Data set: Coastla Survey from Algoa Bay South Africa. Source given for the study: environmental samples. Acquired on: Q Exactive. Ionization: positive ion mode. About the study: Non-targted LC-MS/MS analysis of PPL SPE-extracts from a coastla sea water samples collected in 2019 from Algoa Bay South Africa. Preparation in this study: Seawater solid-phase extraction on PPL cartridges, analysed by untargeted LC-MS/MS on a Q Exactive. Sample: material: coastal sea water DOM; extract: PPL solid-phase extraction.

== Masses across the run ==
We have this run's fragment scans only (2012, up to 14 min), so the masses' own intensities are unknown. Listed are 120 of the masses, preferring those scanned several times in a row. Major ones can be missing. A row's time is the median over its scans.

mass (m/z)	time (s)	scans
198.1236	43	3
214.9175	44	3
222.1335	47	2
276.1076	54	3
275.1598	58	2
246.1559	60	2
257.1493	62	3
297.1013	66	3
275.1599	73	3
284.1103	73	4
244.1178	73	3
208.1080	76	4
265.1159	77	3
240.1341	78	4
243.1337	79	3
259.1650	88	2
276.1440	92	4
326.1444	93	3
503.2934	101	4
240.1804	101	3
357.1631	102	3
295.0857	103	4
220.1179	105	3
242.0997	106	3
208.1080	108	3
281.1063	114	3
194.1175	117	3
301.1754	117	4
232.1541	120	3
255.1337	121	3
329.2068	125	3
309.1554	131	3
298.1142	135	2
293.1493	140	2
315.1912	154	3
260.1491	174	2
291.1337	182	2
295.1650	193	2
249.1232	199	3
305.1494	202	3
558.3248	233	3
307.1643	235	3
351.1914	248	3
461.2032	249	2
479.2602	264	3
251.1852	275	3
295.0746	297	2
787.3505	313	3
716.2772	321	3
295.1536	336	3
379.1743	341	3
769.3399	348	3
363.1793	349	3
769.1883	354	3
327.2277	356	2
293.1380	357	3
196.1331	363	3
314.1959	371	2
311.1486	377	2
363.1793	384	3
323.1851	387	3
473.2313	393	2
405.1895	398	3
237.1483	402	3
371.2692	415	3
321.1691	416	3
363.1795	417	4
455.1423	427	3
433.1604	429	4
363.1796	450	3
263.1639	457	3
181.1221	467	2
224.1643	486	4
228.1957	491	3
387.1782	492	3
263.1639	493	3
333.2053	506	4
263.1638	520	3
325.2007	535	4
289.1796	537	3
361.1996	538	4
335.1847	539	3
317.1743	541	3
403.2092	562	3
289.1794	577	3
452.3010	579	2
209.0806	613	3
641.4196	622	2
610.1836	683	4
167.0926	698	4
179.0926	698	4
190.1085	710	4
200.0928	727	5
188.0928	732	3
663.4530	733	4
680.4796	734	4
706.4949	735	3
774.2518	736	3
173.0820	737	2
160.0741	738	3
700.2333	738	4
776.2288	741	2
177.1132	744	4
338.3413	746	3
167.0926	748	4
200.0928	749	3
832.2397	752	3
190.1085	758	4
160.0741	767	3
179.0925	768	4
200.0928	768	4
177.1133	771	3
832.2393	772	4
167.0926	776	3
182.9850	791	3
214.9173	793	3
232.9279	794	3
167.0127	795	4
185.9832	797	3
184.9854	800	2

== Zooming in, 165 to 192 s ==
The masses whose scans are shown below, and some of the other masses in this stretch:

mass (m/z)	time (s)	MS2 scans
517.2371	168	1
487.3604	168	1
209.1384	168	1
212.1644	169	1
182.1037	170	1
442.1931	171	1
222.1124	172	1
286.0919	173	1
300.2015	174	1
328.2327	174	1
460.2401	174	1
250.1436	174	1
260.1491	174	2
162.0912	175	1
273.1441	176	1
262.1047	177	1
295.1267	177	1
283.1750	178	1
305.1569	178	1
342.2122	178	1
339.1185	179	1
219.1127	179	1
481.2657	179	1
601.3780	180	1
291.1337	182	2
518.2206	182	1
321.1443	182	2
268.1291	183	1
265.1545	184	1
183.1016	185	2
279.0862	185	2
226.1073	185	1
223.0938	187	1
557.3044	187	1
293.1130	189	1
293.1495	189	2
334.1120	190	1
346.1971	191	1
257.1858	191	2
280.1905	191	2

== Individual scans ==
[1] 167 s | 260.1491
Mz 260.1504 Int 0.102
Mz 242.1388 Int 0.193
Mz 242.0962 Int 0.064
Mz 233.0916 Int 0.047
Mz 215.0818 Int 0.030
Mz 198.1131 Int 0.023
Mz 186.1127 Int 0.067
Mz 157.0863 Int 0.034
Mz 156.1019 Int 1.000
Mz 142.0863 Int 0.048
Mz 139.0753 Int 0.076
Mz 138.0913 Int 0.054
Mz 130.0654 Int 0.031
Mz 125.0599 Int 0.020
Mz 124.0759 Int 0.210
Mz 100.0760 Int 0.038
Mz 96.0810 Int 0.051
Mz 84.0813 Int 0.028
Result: C12H22NO5+; most likely C12H21NO5 as [M+H]+. No structure assigned. Confidence 0.72.
Peak assignments: 260.1504: C12H22NO5+ (precursor); 242.1388: C12H20NO4+ (H2O lost); 186.1127: C9H16NO3+ (C3H6O2 lost); 156.1019: C8H14NO2+ (C4H8O3 lost); 142.0863: C7H12NO2+ (C5H10O3 lost); 139.0753: C8H11O2+ (C4H11NO3 lost); 138.0913: C8H12NO+ (C4H10O4 lost); 124.0759: C7H10NO+ (C5H12O4 lost); 96.0810: C6H10N+ (C6H12O5 lost)

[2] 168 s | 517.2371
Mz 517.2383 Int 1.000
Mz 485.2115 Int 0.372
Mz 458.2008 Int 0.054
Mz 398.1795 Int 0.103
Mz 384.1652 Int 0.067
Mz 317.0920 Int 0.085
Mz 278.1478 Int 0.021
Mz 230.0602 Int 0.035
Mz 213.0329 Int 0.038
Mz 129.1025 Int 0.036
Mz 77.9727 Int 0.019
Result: Mass differences fit CH4O to 485.2115. Fragments with one fitting formula: 129.1025 C6H13N2O+.

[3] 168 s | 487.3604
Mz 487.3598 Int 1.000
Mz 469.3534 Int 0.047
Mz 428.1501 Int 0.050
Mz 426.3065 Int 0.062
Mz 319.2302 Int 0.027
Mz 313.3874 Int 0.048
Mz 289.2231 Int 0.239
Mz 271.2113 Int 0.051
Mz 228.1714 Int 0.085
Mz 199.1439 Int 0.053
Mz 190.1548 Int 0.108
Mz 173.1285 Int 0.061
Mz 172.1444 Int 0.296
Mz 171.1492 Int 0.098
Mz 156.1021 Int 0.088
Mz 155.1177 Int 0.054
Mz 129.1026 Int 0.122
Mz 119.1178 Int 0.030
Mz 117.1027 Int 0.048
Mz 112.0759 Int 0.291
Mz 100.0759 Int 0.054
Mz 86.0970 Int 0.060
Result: Fragments with one fitting formula: 173.1285 C8H17N2O2+, 172.1444 C8H18N3O+, 156.1021 C8H14NO2+, 129.1026 C6H13N2O+, 119.1178 C5H15N2O+, 117.1027 C5H13N2O+, 112.0759 C6H10NO+, 100.0759 C5H10NO+, 86.0970 C5H12N+.

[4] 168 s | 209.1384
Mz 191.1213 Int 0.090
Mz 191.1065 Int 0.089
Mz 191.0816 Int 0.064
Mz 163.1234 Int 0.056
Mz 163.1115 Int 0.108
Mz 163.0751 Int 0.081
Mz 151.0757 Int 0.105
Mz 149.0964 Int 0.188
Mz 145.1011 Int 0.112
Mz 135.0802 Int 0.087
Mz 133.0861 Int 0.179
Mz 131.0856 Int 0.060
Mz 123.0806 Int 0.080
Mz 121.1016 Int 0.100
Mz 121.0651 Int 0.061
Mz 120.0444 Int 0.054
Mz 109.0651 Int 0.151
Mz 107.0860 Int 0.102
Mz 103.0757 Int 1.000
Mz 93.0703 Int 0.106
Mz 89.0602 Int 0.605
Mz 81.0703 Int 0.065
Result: Formula candidates: C9H21O5+ 0.57. The first would be C9H20O5 as [M+H]+. Under C9H21O5+: assigned product ions: 133.0861 C6H13O3+, 123.0806 C8H11O+, 121.0651 C8H9O+, 109.0651 C7H9O+, 107.0860 C8H11+, 103.0757 C5H11O2+, 93.0703 C7H9+, 89.0602 C4H9O2+, 81.0703 C6H9+.

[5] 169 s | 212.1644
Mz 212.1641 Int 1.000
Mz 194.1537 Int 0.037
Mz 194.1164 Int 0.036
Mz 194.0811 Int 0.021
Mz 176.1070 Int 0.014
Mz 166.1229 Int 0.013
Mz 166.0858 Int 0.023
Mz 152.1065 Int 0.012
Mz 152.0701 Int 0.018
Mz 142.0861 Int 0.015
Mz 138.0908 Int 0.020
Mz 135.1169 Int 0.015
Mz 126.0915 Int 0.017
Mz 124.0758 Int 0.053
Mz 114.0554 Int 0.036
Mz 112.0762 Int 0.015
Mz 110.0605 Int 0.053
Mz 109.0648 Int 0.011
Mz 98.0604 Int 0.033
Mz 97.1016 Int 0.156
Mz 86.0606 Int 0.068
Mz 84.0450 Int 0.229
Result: Ion formula C12H22NO2+; adduct and structure open. Confidence 0.98.
Peak assignments: 212.1641: C12H22NO2+ (precursor); 194.1537: C12H20NO+ (H2O lost); 166.1229: C10H16NO+ (C2H6O lost); 152.1065: C9H14NO+ (C3H8O lost); 142.0861: C7H12NO2+ (C5H10 lost); 138.0908: C8H12NO+ (C4H10O lost); 135.1169: C10H15+ (C2H7NO2 lost); 126.0915: C7H12NO+ (C5H10O lost); 124.0758: C7H10NO+ (C5H12O lost); 114.0554: C5H8NO2+ (C7H14 lost); 112.0762: C6H10NO+ (C6H12O lost); 110.0605: C6H8NO+ (C6H14O lost); 109.0648: C7H9O+ (C5H13NO lost); 98.0604: C5H8NO+ (C7H14O lost); 97.1016: C7H13+ (C5H9NO2 lost); 86.0606: C4H8NO+ (C8H14O lost); 84.0450: C4H6NO+ (C8H16O lost)

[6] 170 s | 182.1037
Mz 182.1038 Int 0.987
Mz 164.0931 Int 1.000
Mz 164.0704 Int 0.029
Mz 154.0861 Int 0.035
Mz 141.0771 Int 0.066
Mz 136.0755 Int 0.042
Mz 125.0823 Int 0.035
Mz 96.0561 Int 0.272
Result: C7H12N5O+; most likely C7H11N5O as [M+H]+. No structure assigned. Confidence 0.87.
Structure candidates for C7H11N5O [M+H]+, most likely first: 6-Methyltetrahydropterin, CC1CNc2[nH]c(N)nc(=O)c2N1: 0.35; 2-(methylamino)-5,6,7,8-tetrahydro-3H-pteridin-4-one, CNc1nc2c(c(=O)[nH]1)NCCN2: 0.05; something else: 0.60
Peak assignments: 182.1038: C7H12N5O+ (precursor); 164.0931: C7H10N5+ (H2O lost); 141.0771: C5H9N4O+ (C2H3N lost); 96.0561: C4H6N3+ (C3H6N2O lost)

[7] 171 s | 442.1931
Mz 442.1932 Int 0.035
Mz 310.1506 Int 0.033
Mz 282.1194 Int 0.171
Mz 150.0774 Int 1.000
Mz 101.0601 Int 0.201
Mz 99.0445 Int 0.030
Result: Fragments with one fitting formula: 150.0774 C6H8N5+, 101.0601 C5H9O2+. Formula candidates: C18H28N5O8+ 0.28.

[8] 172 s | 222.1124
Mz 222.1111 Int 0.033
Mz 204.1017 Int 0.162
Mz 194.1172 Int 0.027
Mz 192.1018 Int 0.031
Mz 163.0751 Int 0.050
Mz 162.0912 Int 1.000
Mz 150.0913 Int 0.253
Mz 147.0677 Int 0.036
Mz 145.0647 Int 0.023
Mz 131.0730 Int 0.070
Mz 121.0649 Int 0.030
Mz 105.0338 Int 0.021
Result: Ion formula C12H16NO3+; adduct and structure open. Confidence 0.99.
Peak assignments: 222.1111: C12H16NO3+ (precursor); 204.1017: C12H14NO2+ (H2O lost); 163.0751: C10H11O2+ (C2H5NO lost); 162.0912: C10H12NO+ (C2H4O2 lost); 150.0913: C9H12NO+ (C3H4O2 lost)

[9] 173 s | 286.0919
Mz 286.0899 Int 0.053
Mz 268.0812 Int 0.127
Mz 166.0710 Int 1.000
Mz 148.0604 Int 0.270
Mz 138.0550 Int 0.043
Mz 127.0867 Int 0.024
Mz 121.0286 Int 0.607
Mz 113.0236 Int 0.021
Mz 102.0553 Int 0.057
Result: C12H16NO7+; most likely C12H15NO7 as [M+H]+. No structure assigned. Confidence 0.99. Likely class: Benzene and substituted derivatives.
Peak assignments: 286.0899: C12H16NO7+ (precursor); 268.0812: C12H14NO6+ (H2O lost); 166.0710: C5H12NO5+ (C7H4O2 lost); 148.0604: C5H10NO4+ (C7H6O3 lost); 138.0550: C7H8NO2+ (C5H8O5 lost); 121.0286: C7H5O2+ (C5H11NO5 lost); 102.0553: C4H8NO2+ (C8H8O5 lost)

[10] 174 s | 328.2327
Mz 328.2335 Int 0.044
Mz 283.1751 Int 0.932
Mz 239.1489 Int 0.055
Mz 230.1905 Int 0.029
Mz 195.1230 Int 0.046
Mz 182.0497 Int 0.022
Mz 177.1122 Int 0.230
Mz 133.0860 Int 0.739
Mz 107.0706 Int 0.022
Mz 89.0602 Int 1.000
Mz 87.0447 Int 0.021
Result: [M+NH4]+ of C14H30O7; best candidate, uncertain: CCOCCOCCOCCOCCOCCOCCO. Confidence 0.63. Likely class: Organooxygen compounds.
Structure candidates for C14H30O7 [M+NH4]+, most likely first: CCOCCOCCOCCOCCOCCOCCO: 0.63; something else: 0.37
Peak assignments: 328.2335: C14H34NO7+ (precursor); 283.1751: C12H27O7+ (C2H7N lost); 239.1489: C10H23O6+ (C4H11NO lost); 195.1230: C8H19O5+ (C6H15NO2 lost); 177.1122: C8H17O4+; 133.0860: C6H13O3+; 89.0602: C4H9O2+

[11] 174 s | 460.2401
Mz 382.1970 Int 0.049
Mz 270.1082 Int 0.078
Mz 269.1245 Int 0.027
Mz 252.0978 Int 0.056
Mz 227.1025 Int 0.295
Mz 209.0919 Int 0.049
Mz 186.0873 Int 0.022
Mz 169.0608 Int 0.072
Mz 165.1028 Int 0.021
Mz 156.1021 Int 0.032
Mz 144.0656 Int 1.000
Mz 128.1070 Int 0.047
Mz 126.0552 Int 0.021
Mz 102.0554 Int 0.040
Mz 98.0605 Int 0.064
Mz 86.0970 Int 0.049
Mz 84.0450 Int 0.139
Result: Fragments with one fitting formula: 169.0608 C7H9N2O3+, 144.0656 C6H10NO3+, 98.0605 C5H8NO+, 84.0450 C4H6NO+. Formula candidates: C19H34N5O8+ 0.21.

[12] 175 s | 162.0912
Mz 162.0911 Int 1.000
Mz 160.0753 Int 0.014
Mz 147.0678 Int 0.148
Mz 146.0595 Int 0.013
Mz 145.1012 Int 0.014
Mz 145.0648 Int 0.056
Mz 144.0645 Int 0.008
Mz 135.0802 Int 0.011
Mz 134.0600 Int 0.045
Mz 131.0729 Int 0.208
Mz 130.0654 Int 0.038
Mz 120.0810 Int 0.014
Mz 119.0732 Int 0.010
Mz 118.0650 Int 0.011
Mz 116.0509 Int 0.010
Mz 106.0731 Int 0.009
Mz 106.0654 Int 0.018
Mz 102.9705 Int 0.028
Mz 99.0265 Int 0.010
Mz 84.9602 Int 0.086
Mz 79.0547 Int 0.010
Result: C10H12NO+; most likely C10H11NO as [M+H]+. No structure assigned. Confidence 0.74.
Peak assignments: 162.0911: C10H12NO+ (precursor); 147.0678: C9H9NO+•; 146.0595: C9H8NO+ (CH4 lost); 145.0648: C10H9O+ (NH3 lost); 135.0802: C9H11O+ (HCN lost); 134.0600: C8H8NO+ (C2H4 lost); 131.0729: C9H9N+•; 130.0654: C9H8N+ (CH4O lost); 120.0810: C8H10N+ (C2H2O lost); 118.0650: C8H8N+ (C2H4O lost); 106.0654: C7H8N+ (C3H4O lost); 79.0547: C6H7+ (C4H5NO lost)

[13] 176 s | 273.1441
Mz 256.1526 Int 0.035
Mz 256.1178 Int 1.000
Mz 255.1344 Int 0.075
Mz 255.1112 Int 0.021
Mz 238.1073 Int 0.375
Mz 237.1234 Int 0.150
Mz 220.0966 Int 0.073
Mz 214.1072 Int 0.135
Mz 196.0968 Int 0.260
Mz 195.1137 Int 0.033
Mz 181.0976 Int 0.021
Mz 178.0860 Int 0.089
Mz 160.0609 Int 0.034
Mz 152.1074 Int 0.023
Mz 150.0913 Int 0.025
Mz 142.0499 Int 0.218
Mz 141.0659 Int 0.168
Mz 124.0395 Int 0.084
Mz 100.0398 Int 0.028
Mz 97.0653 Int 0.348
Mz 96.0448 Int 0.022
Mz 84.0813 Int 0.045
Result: Ion formula C12H21N2O5+; adduct and structure open. Confidence 0.98.
Peak assignments: 256.1178: C12H18NO5+ (NH3 lost); 255.1344: C12H19N2O4+ (H2O lost); 238.1073: C12H16NO4+ (H2O + NH3 lost); 237.1234: C12H17N2O3+ (2 H2O lost); 220.0966: C12H14NO3+ (2 H2O + NH3 lost); 214.1072: C10H16NO4+ (C2H5NO lost); 196.0968: C10H14NO3+ (C2H7NO2 lost); 178.0860: C10H12NO2+; 142.0499: C6H8NO3+ (C6H13NO2 lost); 141.0659: C6H9N2O2+ (C6H12O3 lost); 124.0395: C6H6NO2+ (C6H15NO3 lost); 97.0653: C6H9O+ (C6H12N2O4 lost); 84.0813: C5H10N+ (C7H11NO5 lost)

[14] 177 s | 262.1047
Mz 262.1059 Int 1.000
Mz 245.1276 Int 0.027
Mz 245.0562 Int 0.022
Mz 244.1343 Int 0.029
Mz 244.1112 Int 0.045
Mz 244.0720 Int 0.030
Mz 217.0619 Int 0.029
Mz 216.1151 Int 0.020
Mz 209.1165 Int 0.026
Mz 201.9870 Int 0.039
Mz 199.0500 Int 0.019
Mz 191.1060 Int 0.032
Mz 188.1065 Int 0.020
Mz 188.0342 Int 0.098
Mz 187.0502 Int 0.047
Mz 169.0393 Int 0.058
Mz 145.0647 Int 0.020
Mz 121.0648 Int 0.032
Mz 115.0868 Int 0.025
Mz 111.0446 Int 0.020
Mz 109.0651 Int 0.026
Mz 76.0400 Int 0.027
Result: Fragments with one fitting formula: 121.0648 C8H9O+, 115.0868 C5H11N2O+, 111.0446 C6H7O2+, 109.0651 C7H9O+, 76.0400 C2H6NO2+.

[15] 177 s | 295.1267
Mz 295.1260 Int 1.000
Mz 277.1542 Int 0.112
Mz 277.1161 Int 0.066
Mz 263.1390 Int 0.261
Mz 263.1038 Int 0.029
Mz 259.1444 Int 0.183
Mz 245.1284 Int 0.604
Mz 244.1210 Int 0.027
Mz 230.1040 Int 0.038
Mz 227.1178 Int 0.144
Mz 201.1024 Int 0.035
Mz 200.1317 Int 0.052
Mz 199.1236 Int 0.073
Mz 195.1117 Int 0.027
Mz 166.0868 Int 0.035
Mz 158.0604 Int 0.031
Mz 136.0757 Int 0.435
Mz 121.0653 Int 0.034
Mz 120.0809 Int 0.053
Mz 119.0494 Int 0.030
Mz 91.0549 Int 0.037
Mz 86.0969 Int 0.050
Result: Ion formula C12H20N2NaO5+; adduct and structure open. This ion alone may not settle the call.

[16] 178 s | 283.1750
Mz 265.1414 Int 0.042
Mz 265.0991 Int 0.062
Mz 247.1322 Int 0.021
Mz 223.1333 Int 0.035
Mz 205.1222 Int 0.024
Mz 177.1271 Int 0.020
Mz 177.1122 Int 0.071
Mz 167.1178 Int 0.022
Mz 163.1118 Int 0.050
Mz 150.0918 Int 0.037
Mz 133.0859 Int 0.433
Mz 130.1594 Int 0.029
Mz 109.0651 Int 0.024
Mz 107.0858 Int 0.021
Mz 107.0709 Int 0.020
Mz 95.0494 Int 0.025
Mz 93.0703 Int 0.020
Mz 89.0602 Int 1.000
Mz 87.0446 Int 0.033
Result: Likely Hexaethylene glycol, OCCOCCOCCOCCOCCOCCO (C12H26O7, [M+H]+). Confidence 0.89. Likely class: Organooxygen compounds.
Structure candidates for C12H26O7 [M+H]+, most likely first: Hexaethylene glycol, OCCOCCOCCOCCOCCOCCO: 0.89; something else: 0.11
Peak assignments: 177.1122: C8H17O4+ from *CCOCCOCCOCCO; 163.1118: C11H15O+; 133.0859: C6H13O3+ from *CCOCCOCCO; 89.0602: C4H9O2+ from *CCOCCO

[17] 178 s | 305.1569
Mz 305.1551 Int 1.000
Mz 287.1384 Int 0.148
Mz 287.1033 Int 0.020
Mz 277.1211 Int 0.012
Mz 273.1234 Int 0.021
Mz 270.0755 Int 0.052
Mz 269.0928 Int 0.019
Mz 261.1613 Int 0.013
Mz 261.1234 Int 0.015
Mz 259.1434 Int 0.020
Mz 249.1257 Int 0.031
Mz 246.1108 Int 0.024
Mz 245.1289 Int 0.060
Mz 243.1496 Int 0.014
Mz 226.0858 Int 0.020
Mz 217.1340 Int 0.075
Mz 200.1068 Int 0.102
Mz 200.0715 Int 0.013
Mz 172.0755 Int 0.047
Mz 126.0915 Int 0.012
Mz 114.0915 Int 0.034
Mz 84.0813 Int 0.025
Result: Elutes with scan 16, and the two masses fit one molecule, C12H26O7, as [M+H]+ there and [M+Na]+ here. Without that clue: Fragments with one fitting formula: 126.0915 C7H12NO+, 114.0915 C6H12NO+, 84.0813 C5H10N+.

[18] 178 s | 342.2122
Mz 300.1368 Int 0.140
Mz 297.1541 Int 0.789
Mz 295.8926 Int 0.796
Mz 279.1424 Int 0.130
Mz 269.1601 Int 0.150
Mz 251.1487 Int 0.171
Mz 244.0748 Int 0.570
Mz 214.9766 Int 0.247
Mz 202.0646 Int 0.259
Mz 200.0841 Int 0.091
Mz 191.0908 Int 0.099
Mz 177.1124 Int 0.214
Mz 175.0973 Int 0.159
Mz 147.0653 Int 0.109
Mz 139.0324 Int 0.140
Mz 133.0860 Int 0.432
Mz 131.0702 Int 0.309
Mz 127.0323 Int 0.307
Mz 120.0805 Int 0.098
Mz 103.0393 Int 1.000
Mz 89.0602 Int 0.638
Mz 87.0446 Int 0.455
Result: C14H32NO8+; most likely C14H28O8 as [M+NH4]+. No structure assigned. Confidence 0.86.
Structure candidates for C14H28O8 [M+NH4]+, most likely first: CCOC(=O)COCCOCCOCCOCCOCCO: 0.42; something else: 0.58
Peak assignments: 297.1541: C12H25O8+ (C2H7N lost); 269.1601: C11H25O7+ (C3H7NO lost); 251.1487: C11H23O6+ (C3H9NO2 lost); 177.1124: C8H17O4+ (C6H15NO4 lost); 175.0973: C8H15O4+; 147.0653: C6H11O4+; 133.0860: C6H13O3+; 131.0702: C6H11O3+; 103.0393: C4H7O3+; 89.0602: C4H9O2+; 87.0446: C4H7O2+

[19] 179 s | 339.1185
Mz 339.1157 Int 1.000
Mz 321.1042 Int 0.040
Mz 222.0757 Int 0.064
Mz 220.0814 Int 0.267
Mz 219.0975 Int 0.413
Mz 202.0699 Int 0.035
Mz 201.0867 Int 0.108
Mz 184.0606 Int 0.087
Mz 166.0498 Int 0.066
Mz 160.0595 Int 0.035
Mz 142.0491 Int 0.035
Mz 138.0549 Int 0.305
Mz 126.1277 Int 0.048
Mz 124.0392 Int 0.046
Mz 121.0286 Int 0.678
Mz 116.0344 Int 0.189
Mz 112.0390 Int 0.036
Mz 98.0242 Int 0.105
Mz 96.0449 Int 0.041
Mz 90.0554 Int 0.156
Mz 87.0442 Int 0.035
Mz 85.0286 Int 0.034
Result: Fragments with one fitting formula: 138.0549 C7H8NO2+, 126.1277 C8H16N+, 124.0392 C6H6NO2+, 116.0344 C4H6NO3+, 112.0390 C5H6NO2+, 98.0242 C4H4NO2+, 96.0449 C5H6NO+, 90.0554 C3H8NO2+, 87.0442 C4H7O2+, 85.0286 C4H5O2+.

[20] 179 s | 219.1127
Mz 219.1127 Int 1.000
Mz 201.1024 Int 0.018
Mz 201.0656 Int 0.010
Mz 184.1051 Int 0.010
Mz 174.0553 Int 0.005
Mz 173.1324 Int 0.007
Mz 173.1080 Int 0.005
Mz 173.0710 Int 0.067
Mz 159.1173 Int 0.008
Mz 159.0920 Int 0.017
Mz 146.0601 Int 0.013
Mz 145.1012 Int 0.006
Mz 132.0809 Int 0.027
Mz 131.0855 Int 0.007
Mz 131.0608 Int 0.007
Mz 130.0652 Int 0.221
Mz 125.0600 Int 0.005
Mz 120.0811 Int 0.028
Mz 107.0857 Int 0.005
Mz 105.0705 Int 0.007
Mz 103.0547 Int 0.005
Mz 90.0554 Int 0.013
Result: Tentatively 2-(1H-indol-3-ylmethylamino)propanoic acid, CC(NCc1c[nH]c2ccccc12)C(=O)O or a related isomer (C12H14N2O2, [M+H]+). Confidence 0.52.
Structure candidates for C12H14N2O2 [M+H]+, most likely first: 2-(1H-indol-3-ylmethylamino)propanoic acid, CC(NCc1c[nH]c2ccccc12)C(=O)O: 0.15; something else: 0.85
Peak assignments: 219.1127: C12H15N2O2+ (precursor); 201.1024: C12H13N2O+ (H2O lost); 173.0710: C10H9N2O+ (C2H6O lost); 159.0920: C10H11N2+ (C2H4O2 lost); 146.0601: C9H8NO+ (C3H7NO lost); 132.0809: C9H10N+ (C3H5NO2 lost); 130.0652: C9H8N+ (C3H7NO2 lost); 120.0811: C8H10N+ (C4H5NO2 lost); 90.0554: C3H8NO2+ (C9H7N lost)

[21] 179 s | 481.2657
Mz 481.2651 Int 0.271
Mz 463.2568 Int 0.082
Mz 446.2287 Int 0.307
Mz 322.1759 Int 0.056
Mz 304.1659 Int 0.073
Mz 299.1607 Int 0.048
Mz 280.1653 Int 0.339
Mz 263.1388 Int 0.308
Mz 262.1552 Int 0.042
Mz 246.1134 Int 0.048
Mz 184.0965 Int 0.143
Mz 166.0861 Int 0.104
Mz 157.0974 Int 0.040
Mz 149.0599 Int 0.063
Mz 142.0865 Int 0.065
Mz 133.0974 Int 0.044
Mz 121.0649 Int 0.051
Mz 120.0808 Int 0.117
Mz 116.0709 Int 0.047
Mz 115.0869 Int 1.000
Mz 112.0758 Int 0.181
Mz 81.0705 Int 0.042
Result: Fragments with one fitting formula: 142.0865 C7H12NO2+, 121.0649 C8H9O+, 120.0808 C8H10N+, 115.0869 C5H11N2O+, 112.0758 C6H10NO+. Formula candidates: C23H37N4O7+ 0.36.

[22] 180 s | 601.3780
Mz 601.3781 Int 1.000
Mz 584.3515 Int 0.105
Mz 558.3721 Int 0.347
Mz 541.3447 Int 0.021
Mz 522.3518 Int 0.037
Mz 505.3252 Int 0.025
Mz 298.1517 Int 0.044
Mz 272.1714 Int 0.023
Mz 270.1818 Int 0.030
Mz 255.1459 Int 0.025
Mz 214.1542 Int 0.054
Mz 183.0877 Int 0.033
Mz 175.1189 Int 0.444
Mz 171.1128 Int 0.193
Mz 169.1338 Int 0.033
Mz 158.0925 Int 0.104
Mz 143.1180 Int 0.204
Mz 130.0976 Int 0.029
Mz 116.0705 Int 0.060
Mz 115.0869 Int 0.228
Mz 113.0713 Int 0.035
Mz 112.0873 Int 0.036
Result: Fragments with one fitting formula: 171.1128 C8H15N2O2+, 169.1338 C9H17N2O+, 158.0925 C6H12N3O2+, 143.1180 C7H15N2O+, 130.0976 C5H12N3O+, 116.0705 C5H10NO2+, 115.0869 C5H11N2O+, 113.0713 C5H9N2O+, 112.0873 C5H10N3+. Formula candidates: C27H54N4NaO9+ 0.14.

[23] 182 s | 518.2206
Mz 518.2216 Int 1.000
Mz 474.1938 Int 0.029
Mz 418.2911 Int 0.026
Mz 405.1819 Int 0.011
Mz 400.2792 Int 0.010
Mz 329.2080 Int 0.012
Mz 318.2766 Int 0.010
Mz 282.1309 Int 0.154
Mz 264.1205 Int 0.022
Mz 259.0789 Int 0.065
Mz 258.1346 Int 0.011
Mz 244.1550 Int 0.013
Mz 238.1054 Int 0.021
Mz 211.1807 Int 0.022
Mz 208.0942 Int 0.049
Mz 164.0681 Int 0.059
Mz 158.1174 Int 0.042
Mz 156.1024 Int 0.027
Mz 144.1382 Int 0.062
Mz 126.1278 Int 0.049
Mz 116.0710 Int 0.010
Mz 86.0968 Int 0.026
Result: Fragments with one fitting formula: 156.1024 C8H14NO2+, 144.1382 C8H18NO+, 126.1278 C8H16N+, 116.0710 C5H10NO2+, 86.0968 C5H12N+.

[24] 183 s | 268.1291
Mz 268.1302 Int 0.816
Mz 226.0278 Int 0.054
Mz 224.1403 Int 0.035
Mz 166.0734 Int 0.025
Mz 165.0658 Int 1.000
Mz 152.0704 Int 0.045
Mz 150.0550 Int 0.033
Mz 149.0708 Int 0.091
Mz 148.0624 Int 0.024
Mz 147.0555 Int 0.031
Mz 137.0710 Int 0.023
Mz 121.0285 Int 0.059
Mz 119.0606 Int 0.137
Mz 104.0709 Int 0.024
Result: Ion formula probably C12H18N3O4+. Confidence 0.63.
Peak assignments: 268.1302: C12H18N3O4+ (precursor); 165.0658: C8H9N2O2+ (C4H9NO2 lost); 152.0704: C8H10NO2+ (C4H8N2O2 lost); 149.0708: C8H9N2O+ (C4H9NO3 lost); 121.0285: C7H5O2+ (C5H13N3O2 lost); 119.0606: C7H7N2+ (C5H11NO4 lost)

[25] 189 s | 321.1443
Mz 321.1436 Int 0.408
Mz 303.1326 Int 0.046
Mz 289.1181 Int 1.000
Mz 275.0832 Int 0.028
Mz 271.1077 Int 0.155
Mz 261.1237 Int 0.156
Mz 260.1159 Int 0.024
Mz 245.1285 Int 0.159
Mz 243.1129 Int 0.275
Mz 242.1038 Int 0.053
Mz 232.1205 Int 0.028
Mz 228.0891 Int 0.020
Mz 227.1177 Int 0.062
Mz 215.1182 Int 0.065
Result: C16H21N2O5+; most likely C16H20N2O5 as [M+H]+. No structure assigned. Confidence 0.73.
Peak assignments: 321.1436: C16H21N2O5+ (precursor); 289.1181: C15H17N2O4+ (CH4O lost); 271.1077: C15H15N2O3+; 261.1237: C14H17N2O3+ (C2H4O2 lost); 245.1285: C14H17N2O2+ (C2H4O3 lost); 243.1129: C14H15N2O2+ (C2H6O3 lost); 242.1038: C11H16NO5+ (C5H5N lost); 227.1177: C14H15N2O+ (C2H6O4 lost); 215.1182: C13H15N2O+ (C3H6O4 lost)

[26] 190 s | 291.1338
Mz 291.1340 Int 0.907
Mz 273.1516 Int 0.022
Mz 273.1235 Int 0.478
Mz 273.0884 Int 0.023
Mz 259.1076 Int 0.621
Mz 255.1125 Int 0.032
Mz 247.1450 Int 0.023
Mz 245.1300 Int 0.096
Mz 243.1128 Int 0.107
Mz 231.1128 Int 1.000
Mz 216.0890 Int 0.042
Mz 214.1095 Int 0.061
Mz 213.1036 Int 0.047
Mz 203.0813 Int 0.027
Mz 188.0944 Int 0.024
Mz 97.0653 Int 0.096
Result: Ion formula C15H19N2O4+; adduct and structure open. Confidence 1.00.
Peak assignments: 291.1340: C15H19N2O4+ (precursor); 273.1235: C15H17N2O3+ (H2O lost); 259.1076: C14H15N2O3+ (CH4O lost); 245.1300: C14H17N2O2+ (CH2O2 lost); 243.1128: C14H15N2O2+ (CH4O2 lost); 231.1128: C13H15N2O2+ (C2H4O2 lost); 213.1036: C13H13N2O+ (C2H6O3 lost); 97.0653: C6H9O+ (C9H10N2O3 lost)

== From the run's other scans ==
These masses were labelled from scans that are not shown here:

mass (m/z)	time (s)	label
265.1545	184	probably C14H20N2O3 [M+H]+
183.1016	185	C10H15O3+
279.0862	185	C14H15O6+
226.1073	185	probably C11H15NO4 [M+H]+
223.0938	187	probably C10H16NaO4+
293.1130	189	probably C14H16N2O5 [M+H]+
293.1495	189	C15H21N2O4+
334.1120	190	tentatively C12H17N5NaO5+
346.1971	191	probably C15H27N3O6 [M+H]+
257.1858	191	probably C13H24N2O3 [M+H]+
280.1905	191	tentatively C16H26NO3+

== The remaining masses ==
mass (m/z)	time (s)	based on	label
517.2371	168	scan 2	not assigned
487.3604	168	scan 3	not assigned
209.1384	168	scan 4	not assigned
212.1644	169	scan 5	C12H22NO2+
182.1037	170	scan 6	probably C7H11N5O [M+H]+
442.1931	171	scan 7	not assigned
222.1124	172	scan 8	C12H16NO3+
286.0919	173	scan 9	probably C12H15NO7 [M+H]+
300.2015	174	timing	probably [M+NH4]+ of the molecule that gives 283.1750 (likely Hexaethylene glycol), usually a lab contaminant
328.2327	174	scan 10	tentatively CCOCCOCCOCCOCCOCCOCCO, C14H30O7 [M+NH4]+, usually a lab contaminant
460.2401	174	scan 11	not assigned
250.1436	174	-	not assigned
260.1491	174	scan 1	probably C12H21NO5 [M+H]+
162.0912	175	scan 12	probably C10H11NO [M+H]+
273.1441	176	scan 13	C12H21N2O5+
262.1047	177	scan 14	not assigned
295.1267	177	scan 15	probably C12H20N2NaO5+
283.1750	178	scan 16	likely Hexaethylene glycol, C12H26O7 [M+H]+, usually a lab contaminant
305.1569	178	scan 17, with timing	probably [M+Na]+ of the molecule that gives 283.1750 (likely Hexaethylene glycol), usually a lab contaminant
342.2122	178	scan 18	probably C14H28O8 [M+NH4]+
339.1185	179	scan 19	not assigned
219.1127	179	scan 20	tentatively 2-(1H-indol-3-ylmethylamino)propanoic acid or an isomer, C12H14N2O2 [M+H]+
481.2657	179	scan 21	not assigned
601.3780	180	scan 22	not assigned
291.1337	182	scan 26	C15H19N2O4+
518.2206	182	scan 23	not assigned
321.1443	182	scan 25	probably C16H20N2O5 [M+H]+
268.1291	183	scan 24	tentatively C12H18N3O4+
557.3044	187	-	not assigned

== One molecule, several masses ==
- At 178 s, 3 masses probably come from one molecule, likely Hexaethylene glycol (C12H26O7), usually a lab contaminant: 283.1750 [M+H]+, 305.1569 [M+Na]+ and 300.2015 [M+NH4]+.